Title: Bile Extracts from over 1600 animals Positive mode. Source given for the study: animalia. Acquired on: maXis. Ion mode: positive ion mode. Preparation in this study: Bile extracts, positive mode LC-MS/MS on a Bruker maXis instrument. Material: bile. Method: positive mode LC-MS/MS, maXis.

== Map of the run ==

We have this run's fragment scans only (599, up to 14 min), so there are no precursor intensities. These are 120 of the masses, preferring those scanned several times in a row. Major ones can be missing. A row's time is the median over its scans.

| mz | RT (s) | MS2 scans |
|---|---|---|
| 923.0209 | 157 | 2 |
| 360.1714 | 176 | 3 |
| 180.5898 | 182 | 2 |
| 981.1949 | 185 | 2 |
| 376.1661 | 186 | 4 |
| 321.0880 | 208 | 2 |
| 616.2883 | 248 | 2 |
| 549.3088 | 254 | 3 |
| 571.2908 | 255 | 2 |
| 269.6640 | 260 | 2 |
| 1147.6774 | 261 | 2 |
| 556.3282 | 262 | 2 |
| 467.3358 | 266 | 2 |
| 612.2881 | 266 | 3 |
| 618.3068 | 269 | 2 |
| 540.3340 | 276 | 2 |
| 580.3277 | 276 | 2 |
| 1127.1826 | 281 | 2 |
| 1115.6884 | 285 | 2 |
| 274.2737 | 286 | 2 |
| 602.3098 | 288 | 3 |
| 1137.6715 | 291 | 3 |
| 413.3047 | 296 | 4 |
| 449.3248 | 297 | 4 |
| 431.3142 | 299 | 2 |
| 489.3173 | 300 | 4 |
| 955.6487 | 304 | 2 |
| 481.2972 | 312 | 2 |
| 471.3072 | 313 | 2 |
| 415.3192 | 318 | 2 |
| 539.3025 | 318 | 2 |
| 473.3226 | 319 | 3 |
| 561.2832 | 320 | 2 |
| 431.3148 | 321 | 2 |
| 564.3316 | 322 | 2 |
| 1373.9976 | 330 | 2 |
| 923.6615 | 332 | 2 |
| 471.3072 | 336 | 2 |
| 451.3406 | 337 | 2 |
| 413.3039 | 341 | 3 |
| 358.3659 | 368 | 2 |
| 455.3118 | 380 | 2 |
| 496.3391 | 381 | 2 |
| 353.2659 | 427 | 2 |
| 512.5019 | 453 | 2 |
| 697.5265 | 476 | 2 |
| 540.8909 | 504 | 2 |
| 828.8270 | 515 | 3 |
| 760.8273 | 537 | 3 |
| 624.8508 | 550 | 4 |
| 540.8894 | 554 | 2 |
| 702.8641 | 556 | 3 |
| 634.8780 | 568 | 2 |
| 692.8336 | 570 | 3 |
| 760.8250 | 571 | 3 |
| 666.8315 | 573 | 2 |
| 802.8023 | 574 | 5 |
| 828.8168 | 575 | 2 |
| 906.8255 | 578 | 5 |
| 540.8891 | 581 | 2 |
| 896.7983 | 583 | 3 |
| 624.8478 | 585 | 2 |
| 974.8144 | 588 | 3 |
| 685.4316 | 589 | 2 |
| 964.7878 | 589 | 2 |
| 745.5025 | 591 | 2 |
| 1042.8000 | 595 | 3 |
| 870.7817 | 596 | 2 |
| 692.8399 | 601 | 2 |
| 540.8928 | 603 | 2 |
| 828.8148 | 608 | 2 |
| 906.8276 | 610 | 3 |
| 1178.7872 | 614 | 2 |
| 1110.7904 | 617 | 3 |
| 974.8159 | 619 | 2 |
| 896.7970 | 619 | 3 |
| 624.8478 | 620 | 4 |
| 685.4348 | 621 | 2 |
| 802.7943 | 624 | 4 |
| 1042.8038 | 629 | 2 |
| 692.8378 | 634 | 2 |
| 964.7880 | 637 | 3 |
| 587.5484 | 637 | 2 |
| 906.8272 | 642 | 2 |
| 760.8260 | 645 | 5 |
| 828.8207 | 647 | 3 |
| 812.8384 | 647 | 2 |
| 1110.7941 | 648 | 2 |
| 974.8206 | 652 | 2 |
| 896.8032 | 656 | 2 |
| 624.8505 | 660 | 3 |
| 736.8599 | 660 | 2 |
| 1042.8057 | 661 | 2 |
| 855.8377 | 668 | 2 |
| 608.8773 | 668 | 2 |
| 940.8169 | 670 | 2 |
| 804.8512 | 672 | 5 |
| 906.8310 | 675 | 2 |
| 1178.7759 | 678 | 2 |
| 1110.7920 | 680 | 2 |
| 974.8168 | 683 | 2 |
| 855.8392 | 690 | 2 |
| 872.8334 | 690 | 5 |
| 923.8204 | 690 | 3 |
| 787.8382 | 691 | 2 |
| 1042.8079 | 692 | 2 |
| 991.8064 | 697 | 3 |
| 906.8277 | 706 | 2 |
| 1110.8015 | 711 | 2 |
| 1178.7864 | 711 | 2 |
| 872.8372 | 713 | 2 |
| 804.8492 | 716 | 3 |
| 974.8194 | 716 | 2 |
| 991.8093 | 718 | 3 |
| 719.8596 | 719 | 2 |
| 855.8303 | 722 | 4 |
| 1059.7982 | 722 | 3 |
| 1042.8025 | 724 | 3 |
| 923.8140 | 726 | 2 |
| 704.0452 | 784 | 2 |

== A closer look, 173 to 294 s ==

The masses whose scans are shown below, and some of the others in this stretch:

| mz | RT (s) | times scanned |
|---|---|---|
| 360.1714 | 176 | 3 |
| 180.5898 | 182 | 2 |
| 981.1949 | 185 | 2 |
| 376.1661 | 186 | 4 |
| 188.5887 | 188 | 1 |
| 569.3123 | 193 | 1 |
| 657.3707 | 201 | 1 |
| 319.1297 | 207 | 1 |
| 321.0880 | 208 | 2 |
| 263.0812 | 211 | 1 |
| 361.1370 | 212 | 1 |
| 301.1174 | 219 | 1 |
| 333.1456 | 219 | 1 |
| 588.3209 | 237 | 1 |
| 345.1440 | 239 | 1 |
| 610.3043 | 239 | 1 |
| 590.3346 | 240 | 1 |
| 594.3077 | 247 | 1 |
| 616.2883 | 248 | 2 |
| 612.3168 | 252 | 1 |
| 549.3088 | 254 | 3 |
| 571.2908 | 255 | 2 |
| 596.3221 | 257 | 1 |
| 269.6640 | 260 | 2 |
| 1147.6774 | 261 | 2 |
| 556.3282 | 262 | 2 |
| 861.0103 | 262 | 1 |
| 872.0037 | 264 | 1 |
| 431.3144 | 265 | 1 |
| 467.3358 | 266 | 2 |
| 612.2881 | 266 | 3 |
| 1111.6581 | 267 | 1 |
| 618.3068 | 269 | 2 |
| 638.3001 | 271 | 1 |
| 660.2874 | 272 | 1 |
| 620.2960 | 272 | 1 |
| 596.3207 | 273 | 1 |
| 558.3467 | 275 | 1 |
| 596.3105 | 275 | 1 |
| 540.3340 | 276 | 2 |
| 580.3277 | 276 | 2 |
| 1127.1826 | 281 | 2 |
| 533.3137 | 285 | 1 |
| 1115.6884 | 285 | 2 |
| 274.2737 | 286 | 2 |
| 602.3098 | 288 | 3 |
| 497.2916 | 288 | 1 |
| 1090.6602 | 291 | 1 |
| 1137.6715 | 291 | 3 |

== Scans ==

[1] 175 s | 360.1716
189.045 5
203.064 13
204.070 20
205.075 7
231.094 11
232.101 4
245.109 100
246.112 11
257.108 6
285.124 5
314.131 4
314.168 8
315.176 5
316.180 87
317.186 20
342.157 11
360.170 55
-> Level 3: C19H22FN3O3 | [M+H]+ | Enrofloxacin or isomer | CCN1CCN(c2cc3c(cc2F)c(=O)c(C(=O)O)cn3C2CC2)CC1.
Fragment ions:
- 231.094: C13H12FN2O+ (C6H11NO2 lost)
- 245.109: C14H14FN2O+ (C5H9NO2 lost)
- 285.124: C16H17N2O3+ (C3H6FN lost)
- 314.168: C18H21FN3O+ (CH2O2 lost)
- 316.180: C18H23FN3O+ (CO2 lost)
- 342.157: C19H21FN3O2+ (H2O lost)
- 360.170: precursor

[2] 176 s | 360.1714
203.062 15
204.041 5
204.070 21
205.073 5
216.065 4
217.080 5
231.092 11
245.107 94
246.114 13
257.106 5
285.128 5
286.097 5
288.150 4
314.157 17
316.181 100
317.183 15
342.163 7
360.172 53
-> Tentative: Enrofloxacin (C19H22FN3O3, [M+H]+), CCN1CCN(c2cc3c(cc2F)c(=O)c(C(=O)O)cn3C2CC2)CC1, or a close isomer.
Fragment ions:
- 203.062: C11H8FN2O+ (C8H15NO2 lost)
- 216.065: C12H10NO3+ (C7H13FN2 lost)
- 285.128: C18H18FO2+ (CH5N3O lost)
- 286.097: C15H13FN3O2+ (C4H10O lost)
- 316.181: C18H23FN3O+ (CO2 lost)
- 342.163: C19H21FN3O2+ (H2O lost)
- 360.172: precursor

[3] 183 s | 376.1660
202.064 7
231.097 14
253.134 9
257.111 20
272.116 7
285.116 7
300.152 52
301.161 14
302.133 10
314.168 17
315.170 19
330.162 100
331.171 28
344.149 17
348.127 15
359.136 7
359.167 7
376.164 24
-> Ion C19H23FN3O4+, likely [M+H]+ of C19H22FN3O4; structure open. Likely class: Quinolines and derivatives. This scan alone may not settle the call.
Structure candidates for C19H22FN3O4 [M+H]+, most likely first:
- 34% CC[N+]1([O-])CCN(c2cc3c(cc2F)c(=O)c(C(=O)O)cn3C2CC2)CC1
- 4% CC1CCc2c(N3CC[N+](C)([O-])CC3)c(F)cc3c(=O)c(C(=O)O)cn1c23 (in silico)
- 62% other
Fragment ions:
- 300.152: C17H19FN3O+ (C2H4O3 lost)
- 314.168: C18H21FN3O+ (CH2O3 lost)
- 315.170: C18H23N2O3+ (CFNO lost)
- 330.162: C18H21FN3O2+ (CH2O2 lost)
- 359.136: C19H20FN2O4+ (NH3 lost)
- 376.164: precursor

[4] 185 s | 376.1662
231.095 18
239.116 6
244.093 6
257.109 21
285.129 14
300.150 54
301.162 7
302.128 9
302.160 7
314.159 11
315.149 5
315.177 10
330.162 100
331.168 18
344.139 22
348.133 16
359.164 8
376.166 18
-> Ion C19H23FN3O4+, likely [M+H]+ of C19H22FN3O4; structure open. Likely class: Quinolines and derivatives.
Structure candidates for C19H22FN3O4 [M+H]+, most likely first:
- 38% CC[N+]1([O-])CCN(c2cc3c(cc2F)c(=O)c(C(=O)O)cn3C2CC2)CC1
- 4% CC1CCc2c(N3CC[N+](C)([O-])CC3)c(F)cc3c(=O)c(C(=O)O)cn1c23 (in silico)
- 58% other
Fragment ions:
- 231.095: C13H12FN2O+ (C6H11NO3 lost)
- 239.116: C15H15N2O+ (C4H8FNO3 lost)
- 285.129: C18H18FO2+ (CH5N3O2 lost)
- 300.150: C17H19FN3O+ (C2H4O3 lost)
- 315.149: C18H20FN2O2+ (CH3NO2 lost)
- 330.162: C18H21FN3O2+ (CH2O2 lost)
- 344.139: C18H19FN3O3+ (CH4O lost)
- 348.133: C17H19FN3O4+ (C2H4 lost)
- 376.166: precursor

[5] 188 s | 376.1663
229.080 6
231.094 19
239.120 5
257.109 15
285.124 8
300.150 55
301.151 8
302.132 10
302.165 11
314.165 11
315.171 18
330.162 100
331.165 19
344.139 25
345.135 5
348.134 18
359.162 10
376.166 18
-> Ion C19H23FN3O4+, likely [M+H]+ of C19H22FN3O4; structure open. Likely class: Quinolines and derivatives.
Structure candidates for C19H22FN3O4 [M+H]+, most likely first:
- 38% CC[N+]1([O-])CCN(c2cc3c(cc2F)c(=O)c(C(=O)O)cn3C2CC2)CC1
- 4% CC1CCc2c(N3CC[N+](C)([O-])CC3)c(F)cc3c(=O)c(C(=O)O)cn1c23 (in silico)
- 58% other
Fragment ions:
- 239.120: C12H16FN2O2+ (C7H7NO2 lost)
- 300.150: C17H19FN3O+ (C2H4O3 lost)
- 302.165: C17H21FN3O+ (C2H2O3 lost)
- 314.165: C18H21FN3O+ (CH2O3 lost)
- 315.171: C18H23N2O3+ (CFNO lost)
- 330.162: C18H21FN3O2+ (CH2O2 lost)
- 344.139: C18H19FN3O3+ (CH4O lost)
- 348.134: C17H19FN3O4+ (C2H4 lost)
- 376.166: precursor

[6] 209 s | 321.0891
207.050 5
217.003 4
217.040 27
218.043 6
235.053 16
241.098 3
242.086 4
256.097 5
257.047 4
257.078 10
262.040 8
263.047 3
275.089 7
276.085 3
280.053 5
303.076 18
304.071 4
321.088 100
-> [M+H]+ of C15H13FN2O5; best candidate, uncertain: O=C(O)CNc1cc2c(cc1F)c(=O)c(C(=O)O)cn2C1CC1. This scan alone may not settle the call.
Structure candidates for C15H13FN2O5 [M+H]+, most likely first:
- 53% O=C(O)CNc1cc2c(cc1F)c(=O)c(C(=O)O)cn2C1CC1
- 47% other
Fragment ions:
- 235.053: C11H8FN2O3+ (C4H6O2 lost)
- 256.097: C15H14NO3+ (FNO2 lost)
- 257.078: C15H13O4+ (HFN2O lost)
- 276.085: C14H14NO5+ (CFN lost)
- 303.076: C15H12FN2O4+ (H2O lost)
- 321.088: precursor

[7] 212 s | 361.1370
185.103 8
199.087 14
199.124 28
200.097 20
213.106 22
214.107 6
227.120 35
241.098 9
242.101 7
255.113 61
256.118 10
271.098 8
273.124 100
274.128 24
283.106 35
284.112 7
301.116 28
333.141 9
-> Ion C18H21N2O6+, likely [M+H]+ of C18H20N2O6; structure open.
Structure candidates for C18H20N2O6 [M+H]+, most likely first:
- 9% CC1=C(CCC(=O)O)C(=Cc2[nH]c(C=O)c(C)c2CCC(=O)O)NC1=O (in silico)
- 3% Cc1c(-c2[nH]c(C=O)c(CCC(=O)O)c2C)[nH]c(C=O)c1CCC(=O)O (in silico)
- 3% Cc1c(C=O)[nH]c(-c2[nH]c(C=O)c(C)c2CCC(=O)O)c1CCC(=O)O (in silico)
- 85% other
Fragment ions:
- 199.087: C12H11N2O+ (C6H10O5 lost)
- 199.124: C13H15N2+ (C5H6O6 lost)
- 241.098: C14H13N2O2+ (C4H8O4 lost)
- 242.101: C11H16NO5+ (C7H5NO lost)
- 255.113: C15H15N2O2+ (C3H6O4 lost)
- 271.098: C16H15O4+ (C2H6N2O2 lost)
- 273.124: C15H17N2O3+ (C3H4O3 lost)
- 283.106: C16H15N2O3+ (C2H6O3 lost)
- 301.116: C16H17N2O4+ (C2H4O2 lost)

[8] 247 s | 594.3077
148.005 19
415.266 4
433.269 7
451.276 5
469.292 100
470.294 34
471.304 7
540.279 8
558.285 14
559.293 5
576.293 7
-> Ion C29H49NNaO8S+, likely [M+Na]+ of C29H49NO8S; structure open. Likely class: Steroids and steroid derivatives.
Fragment ions:
- 148.005: C4H6NO3S+
- 471.304: C27H44NaO5+ (C2H5NO3S lost)
- 576.293: C29H47NNaO7S+ (H2O lost)

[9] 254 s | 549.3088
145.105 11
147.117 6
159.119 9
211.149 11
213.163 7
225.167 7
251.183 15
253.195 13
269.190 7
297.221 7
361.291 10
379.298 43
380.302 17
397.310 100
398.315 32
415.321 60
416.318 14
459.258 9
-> Ion C27H49O9S+, likely [M+H]+ of C27H48O9S; structure open. Likely class: Steroids and steroid derivatives.
Fragment ions:
- 145.105: C8H17S+
- 147.117: C11H15+
- 159.119: C9H19S+
- 211.149: C16H19+
- 213.163: C16H21+
- 225.167: C14H25S+
- 253.195: C19H25+
- 269.190: C19H25O+
- 397.310: C24H45O2S+ (C3H4O7 lost)
- 415.321: C24H47O3S+ (C3H2O6 lost)

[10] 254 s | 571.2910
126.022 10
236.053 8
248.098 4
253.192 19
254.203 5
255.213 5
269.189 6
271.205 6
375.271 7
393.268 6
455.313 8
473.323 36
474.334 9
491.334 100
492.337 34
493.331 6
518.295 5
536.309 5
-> Elutes with scan 9, and the two masses fit one molecule, C27H48O9S, as [M+H]+ there and [M+Na]+ here. The ion is then C27H48NaO9S+.
Structure candidates for C27H48O9S [M+Na]+, most likely first:
- 7% 5beta-scymnol sulfate, CC(CCC(O)C(CO)COS(=O)(=O)O)C1CCC2C3C(O)CC4CC(O)CCC4(C)C3CC(O)C12C
- 4% CC(CCCC(C)C1C(O)C(O)C2C1(C)CCC1C3(C)CCC(O)CC3CC(O)C12O)COS(=O)(=O)O
- 89% other
Fragment ions:
- 393.268: C20H41O5S+ (C7H7NaO4 lost)
- 455.313: C24H48NaO4S+ (C3O5 lost)
- 473.323: C27H46NaO5+ (H2O4S lost)
- 491.334: C27H48NaO6+ (SO3 lost)

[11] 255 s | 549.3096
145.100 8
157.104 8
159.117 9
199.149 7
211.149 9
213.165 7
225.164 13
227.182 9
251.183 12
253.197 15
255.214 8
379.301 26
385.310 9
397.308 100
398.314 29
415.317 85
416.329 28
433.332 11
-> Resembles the [M+H]+ spectrum of a known compound (CC(CCCC(C)(O)COS(=O)(=O)O)C1CCC2C3C(O)CC4CC(O)CCC4(C)C3CC(O)C12C, m/z 533.3143); the precursor differs by +O. Formula C27H48O9S, [M+H]+. The link is tentative.
Fragment ions:
- 145.100: C11H13+
- 157.104: C9H17S+
- 159.117: C12H15+
- 199.149: C15H19+
- 227.182: C14H27S+
- 255.214: C16H31S+
- 379.301: C24H43OS+ (C3H6O8 lost)
- 433.332: C24H49O4S+ (C3O5 lost)

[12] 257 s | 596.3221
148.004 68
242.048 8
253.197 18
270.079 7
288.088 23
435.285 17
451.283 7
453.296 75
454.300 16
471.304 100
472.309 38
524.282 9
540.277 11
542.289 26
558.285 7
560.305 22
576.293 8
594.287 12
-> [M+Na]+ of C29H51NO8S; a weak lead is CC(CCC(O)C(C)C(=O)NCCS(=O)(=O)O)C1CCC2C3C(O)CC4CC(O)CCC4(C)C3CC(O)C12C or something close to it. Likely class: Steroids and steroid derivatives.
Fragment ions:
- 471.304: C27H44NaO5+ (C2H7NO3S lost)

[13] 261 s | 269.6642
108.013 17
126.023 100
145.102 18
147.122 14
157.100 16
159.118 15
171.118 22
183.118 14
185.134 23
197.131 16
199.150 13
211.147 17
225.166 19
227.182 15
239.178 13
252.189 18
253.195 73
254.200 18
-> No confident match or formula.

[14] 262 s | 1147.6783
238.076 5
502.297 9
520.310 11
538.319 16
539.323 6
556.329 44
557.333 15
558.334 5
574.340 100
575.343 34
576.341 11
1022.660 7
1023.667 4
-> Appears at about the same time as scan 12, and together they fit one molecule, C29H51NO8S, as [M+Na]+ there and [2M+H]+ here. The ion is then C58H103N2O16S2+.

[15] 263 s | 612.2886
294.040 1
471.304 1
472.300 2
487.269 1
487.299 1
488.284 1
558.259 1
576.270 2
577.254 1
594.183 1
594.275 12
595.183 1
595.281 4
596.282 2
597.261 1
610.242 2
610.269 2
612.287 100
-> Ion C33H40F2N3O6+; neutral C33H39F2N3O6, RDBE 15; structure open.
Fragment ions:
- 558.259: C33H34F2N3O3+ (3 H2O lost)
- 576.270: C33H36F2N3O4+ (2 H2O lost)
- 577.254: C33H35F2N2O5+ (H2O + NH3 lost)
- 594.275: C33H38F2N3O5+ (H2O lost)
- 612.287: precursor

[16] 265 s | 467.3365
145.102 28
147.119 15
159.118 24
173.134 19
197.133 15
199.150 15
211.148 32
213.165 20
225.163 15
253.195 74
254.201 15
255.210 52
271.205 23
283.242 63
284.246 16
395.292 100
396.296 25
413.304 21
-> Level 3: related to the [M+H]+ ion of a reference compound, CC(CCC(O)CCO)C1CCC2C3C(O)CC4CC(O)CCC4(C)C3CC(O)C12C, with +CO (+27.9949 Da). Likely C27H46O6, observed as [M+H]+. The link is tentative.
Fragment ions:
- 145.102: C11H13+
- 159.118: C12H15+
- 197.133: C15H17+
- 211.148: C16H19+
- 213.165: C16H21+
- 225.163: C17H21+
- 253.195: C19H25+
- 255.210: C19H27+
- 395.292: C27H39O2+
- 413.304: C27H41O3+ (3 H2O lost)

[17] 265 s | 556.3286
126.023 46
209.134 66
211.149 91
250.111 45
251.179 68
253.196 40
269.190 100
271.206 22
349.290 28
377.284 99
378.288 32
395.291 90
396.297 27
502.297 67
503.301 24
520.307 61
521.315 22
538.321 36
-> The ion is C29H50NO7S+. Likely class: Steroids and steroid derivatives.
Fragment ions:
- 250.111: C10H20NO4S+
- 251.179: C19H23+
- 271.206: C19H27O+
- 395.291: C27H39O2+
- 502.297: C29H44NO4S+ (3 H2O lost)
- 520.307: C29H46NO5S+ (2 H2O lost)
- 538.321: C29H48NO6S+ (H2O lost)

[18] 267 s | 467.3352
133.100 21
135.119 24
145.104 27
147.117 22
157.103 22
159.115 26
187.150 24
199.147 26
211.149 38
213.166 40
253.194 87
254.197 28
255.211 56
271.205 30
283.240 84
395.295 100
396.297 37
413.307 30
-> Ion C27H47O6+, likely [M+H]+ of C27H46O6; structure open. Likely class: Steroids and steroid derivatives.
Structure candidates for C27H46O6 [M+H]+, most likely first:
- 7% CC(CCC(O)C(C)C1CCC2C3C(O)CC4CC(O)CCC4(C)C3CC(O)C12C)C(=O)O
- 7% CC(CCC(O)C(C)C1C(O)CC2C3C(O)CC4CC(O)CCC4(C)C3CCC21C)C(=O)O
- 5% CC(CCC(O)C(C)C1CC(O)C2C3C(O)CC4CC(O)CCC4(C)C3CCC12C)C(=O)O
- 3% CC(CCC(O)C(C)C(=O)O)C1C(O)CC2C3C(O)CC4CC(O)CCC4(C)C3CCC21C
- 3% CC(CCC(O)C(C)C(=O)O)C1CCC2C3C(O)CC4CC(O)CCC4(C)C3CC(O)C12C
- 75% other
Fragment ions:
- 133.100: C10H13+
- 147.117: C11H15+
- 159.115: C12H15+
- 199.147: C15H19+
- 211.149: C16H19+
- 253.194: C19H25+
- 255.211: C19H27+
- 395.295: C27H39O2+
- 413.307: C27H41O3+ (3 H2O lost)

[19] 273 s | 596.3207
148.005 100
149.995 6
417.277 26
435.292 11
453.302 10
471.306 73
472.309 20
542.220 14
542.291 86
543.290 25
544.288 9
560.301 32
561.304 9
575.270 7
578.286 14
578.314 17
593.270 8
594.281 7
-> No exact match. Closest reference: Taurocholic acid, CC(CCC(=O)NCCS(=O)(=O)O)C1CCC2C3C(O)CC4CC(O)CCC4(C)C3CC(O)C12C ([M+Na]+ 538.2809), shifted by +58.0419 (+C3H6O). Formula C29H51NO8S, [M+Na]+. The formula is firmer than the structure.
Fragment ions:
- 471.306: C27H44NaO5+ (C2H7NO3S lost)
- 543.290: C26H48NaO8S+ (C3H3N lost)
- 578.314: C29H49NNaO7S+ (H2O lost)

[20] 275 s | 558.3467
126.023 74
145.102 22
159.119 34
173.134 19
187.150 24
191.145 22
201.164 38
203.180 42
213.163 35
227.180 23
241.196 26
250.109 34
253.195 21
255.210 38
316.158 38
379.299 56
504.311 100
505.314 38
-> [M+H]+ of C29H51NO7S; a weak lead is CC(CCCC(C)C1CCC2C3C(O)CC4CC(O)CCC4(C)C3CC(O)C12C)C(=O)NCCS(=O)(=O)O or something close to it. Likely class: Steroids and steroid derivatives.
Structure candidates for C29H51NO7S [M+H]+, most likely first:
- 44% CC(CCCC(C)C1CCC2C3C(O)CC4CC(O)CCC4(C)C3CC(O)C12C)C(=O)NCCS(=O)(=O)O
- 56% other
Fragment ions:
- 126.023: C2H8NO3S+
- 145.102: C11H13+
- 159.119: C9H19S+
- 173.134: C10H21S+
- 187.150: C11H23S+
- 191.145: C10H23OS+
- 201.164: C15H21+
- 203.180: C15H23+
- 213.163: C16H21+
- 227.180: C17H23+
- 253.195: C19H25+
- 255.210: C19H27+
- 316.158: C15H26NO4S+

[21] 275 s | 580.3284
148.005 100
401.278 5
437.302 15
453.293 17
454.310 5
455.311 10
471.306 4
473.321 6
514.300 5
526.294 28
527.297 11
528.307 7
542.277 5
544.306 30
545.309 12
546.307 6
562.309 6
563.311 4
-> Comes out with scan 20, and together they fit one molecule, C29H51NO7S, as [M+H]+ there and [M+Na]+ here. That would make the ion C29H51NNaO7S+.

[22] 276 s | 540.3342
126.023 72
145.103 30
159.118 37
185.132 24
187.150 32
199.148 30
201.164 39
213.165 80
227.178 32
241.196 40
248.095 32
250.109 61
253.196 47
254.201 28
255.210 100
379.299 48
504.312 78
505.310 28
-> Appears at about the same time as scan 20, and the two masses fit one molecule, C29H51NO7S, as [M+H]+ there and [M+H-H2O]+ here. The ion is then C29H50NO6S+.
Fragment ions:
- 126.023: C2H8NO3S+
- 159.118: C12H15+
- 185.132: C14H17+
- 187.150: C11H23S+
- 199.148: C15H19+
- 201.164: C15H21+
- 227.178: C17H23+
- 248.095: C10H18NO4S+
- 255.210: C19H27+
- 504.312: C29H46NO4S+ (2 H2O lost)

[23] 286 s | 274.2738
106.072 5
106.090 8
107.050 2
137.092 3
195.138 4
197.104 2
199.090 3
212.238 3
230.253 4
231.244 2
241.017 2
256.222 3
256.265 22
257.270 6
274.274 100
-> Tentative composition C16H36NO2+.

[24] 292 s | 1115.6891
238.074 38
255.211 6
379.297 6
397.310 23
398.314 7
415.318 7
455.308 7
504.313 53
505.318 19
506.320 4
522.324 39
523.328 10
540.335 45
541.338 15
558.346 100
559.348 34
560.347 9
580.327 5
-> Tentative composition C58H103N2O14S2+. Some main peaks are unassigned, so the spectrum may be mixed.

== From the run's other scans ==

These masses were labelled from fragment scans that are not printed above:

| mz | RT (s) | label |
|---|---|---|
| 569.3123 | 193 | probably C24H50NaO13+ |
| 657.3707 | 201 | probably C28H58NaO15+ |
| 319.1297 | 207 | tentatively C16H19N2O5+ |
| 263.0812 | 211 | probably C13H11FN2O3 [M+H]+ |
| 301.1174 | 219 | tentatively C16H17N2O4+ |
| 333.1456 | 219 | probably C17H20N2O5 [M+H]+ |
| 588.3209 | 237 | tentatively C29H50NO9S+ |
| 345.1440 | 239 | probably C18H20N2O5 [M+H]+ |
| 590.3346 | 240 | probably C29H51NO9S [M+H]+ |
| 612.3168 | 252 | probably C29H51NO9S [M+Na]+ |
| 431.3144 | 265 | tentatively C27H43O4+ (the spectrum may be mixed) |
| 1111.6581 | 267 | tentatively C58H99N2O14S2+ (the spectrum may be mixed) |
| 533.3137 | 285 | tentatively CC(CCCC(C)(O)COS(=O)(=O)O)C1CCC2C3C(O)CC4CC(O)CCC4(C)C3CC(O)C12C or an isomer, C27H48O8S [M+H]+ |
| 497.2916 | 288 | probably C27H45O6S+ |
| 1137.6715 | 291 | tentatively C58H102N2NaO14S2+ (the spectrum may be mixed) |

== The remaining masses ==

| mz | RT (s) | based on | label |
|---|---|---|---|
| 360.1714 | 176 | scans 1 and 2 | tentatively Enrofloxacin or an isomer, C19H22FN3O3 [M+H]+ |
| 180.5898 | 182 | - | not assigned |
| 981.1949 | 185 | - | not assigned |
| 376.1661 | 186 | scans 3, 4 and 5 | probably C19H22FN3O4 [M+H]+ |
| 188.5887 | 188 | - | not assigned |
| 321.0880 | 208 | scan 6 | tentatively O=C(O)CNc1cc2c(cc1F)c(=O)c(C(=O)O)cn2C1CC1, C15H13FN2O5 [M+H]+ |
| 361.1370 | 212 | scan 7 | probably C18H20N2O6 [M+H]+ |
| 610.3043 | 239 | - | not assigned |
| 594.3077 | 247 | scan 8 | probably C29H49NO8S [M+Na]+ |
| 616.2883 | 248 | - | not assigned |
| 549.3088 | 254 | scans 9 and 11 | probably C27H48O9S [M+H]+ |
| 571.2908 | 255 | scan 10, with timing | probably [M+Na]+ of the molecule that gives 549.3088 (C27H48O9S) |
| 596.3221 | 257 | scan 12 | tentatively CC(CCC(O)C(C)C(=O)NCCS(=O)(=O)O)C1CCC2C3C(O)CC4CC(O)CCC4(C)C3CC(O)C12C or an isomer, C29H51NO8S [M+Na]+ |
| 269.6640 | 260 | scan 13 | not assigned |
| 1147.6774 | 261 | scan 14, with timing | probably [2M+H]+ of the molecule that gives 596.3221 (C29H51NO8S) |
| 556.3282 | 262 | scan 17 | C29H50NO7S+ |
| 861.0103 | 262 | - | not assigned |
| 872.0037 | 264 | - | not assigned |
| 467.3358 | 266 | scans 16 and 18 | probably C27H46O6 [M+H]+ |
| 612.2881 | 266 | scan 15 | C33H40F2N3O6+ |
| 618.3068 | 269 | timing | probably [M+2Na-H]+ of the molecule that gives 596.3207 (C29H51NO8S) |
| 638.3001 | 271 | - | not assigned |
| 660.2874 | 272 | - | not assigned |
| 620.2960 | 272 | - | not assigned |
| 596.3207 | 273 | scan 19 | probably C29H51NO8S [M+Na]+ |
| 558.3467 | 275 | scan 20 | tentatively CC(CCCC(C)C1CCC2C3C(O)CC4CC(O)CCC4(C)C3CC(O)C12C)C(=O)NCCS(=O)(=O)O or an isomer, C29H51NO7S [M+H]+ |
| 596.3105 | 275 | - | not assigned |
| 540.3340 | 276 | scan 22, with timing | probably [M+H-H2O]+ of the molecule that gives 558.3467 (C29H51NO7S) |
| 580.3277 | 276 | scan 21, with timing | probably [M+Na]+ of the molecule that gives 558.3467 (C29H51NO7S) |
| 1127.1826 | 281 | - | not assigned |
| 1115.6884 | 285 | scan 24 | tentatively C58H103N2O14S2+ (the spectrum may be mixed) |
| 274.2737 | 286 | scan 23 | tentatively C16H36NO2+ |
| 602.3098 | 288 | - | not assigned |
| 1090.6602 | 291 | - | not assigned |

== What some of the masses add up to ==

- At 254 s, 2 masses probably come from one molecule, C27H48O9S: 549.3088 [M+H]+ and 571.2908 [M+Na]+.
- At 257 s, 2 masses probably come from one molecule, tentatively CC(CCC(O)C(C)C(=O)NCCS(=O)(=O)O)C1CCC2C3C(O)CC4CC(O)CCC4(C)C3CC(O)C12C or an isomer (C29H51NO8S): 596.3221 [M+Na]+ and 1147.6774 [2M+H]+.
- At 273 s, 2 masses probably come from one molecule, C29H51NO8S: 596.3207 [M+Na]+ and 618.3068 [M+2Na-H]+.
- At 275 s, 3 masses probably come from one molecule, tentatively CC(CCCC(C)C1CCC2C3C(O)CC4CC(O)CCC4(C)C3CC(O)C12C)C(=O)NCCS(=O)(=O)O or an isomer (C29H51NO7S): 558.3467 [M+H]+, 580.3277 [M+Na]+ and 540.3340 [M+H-H2O]+.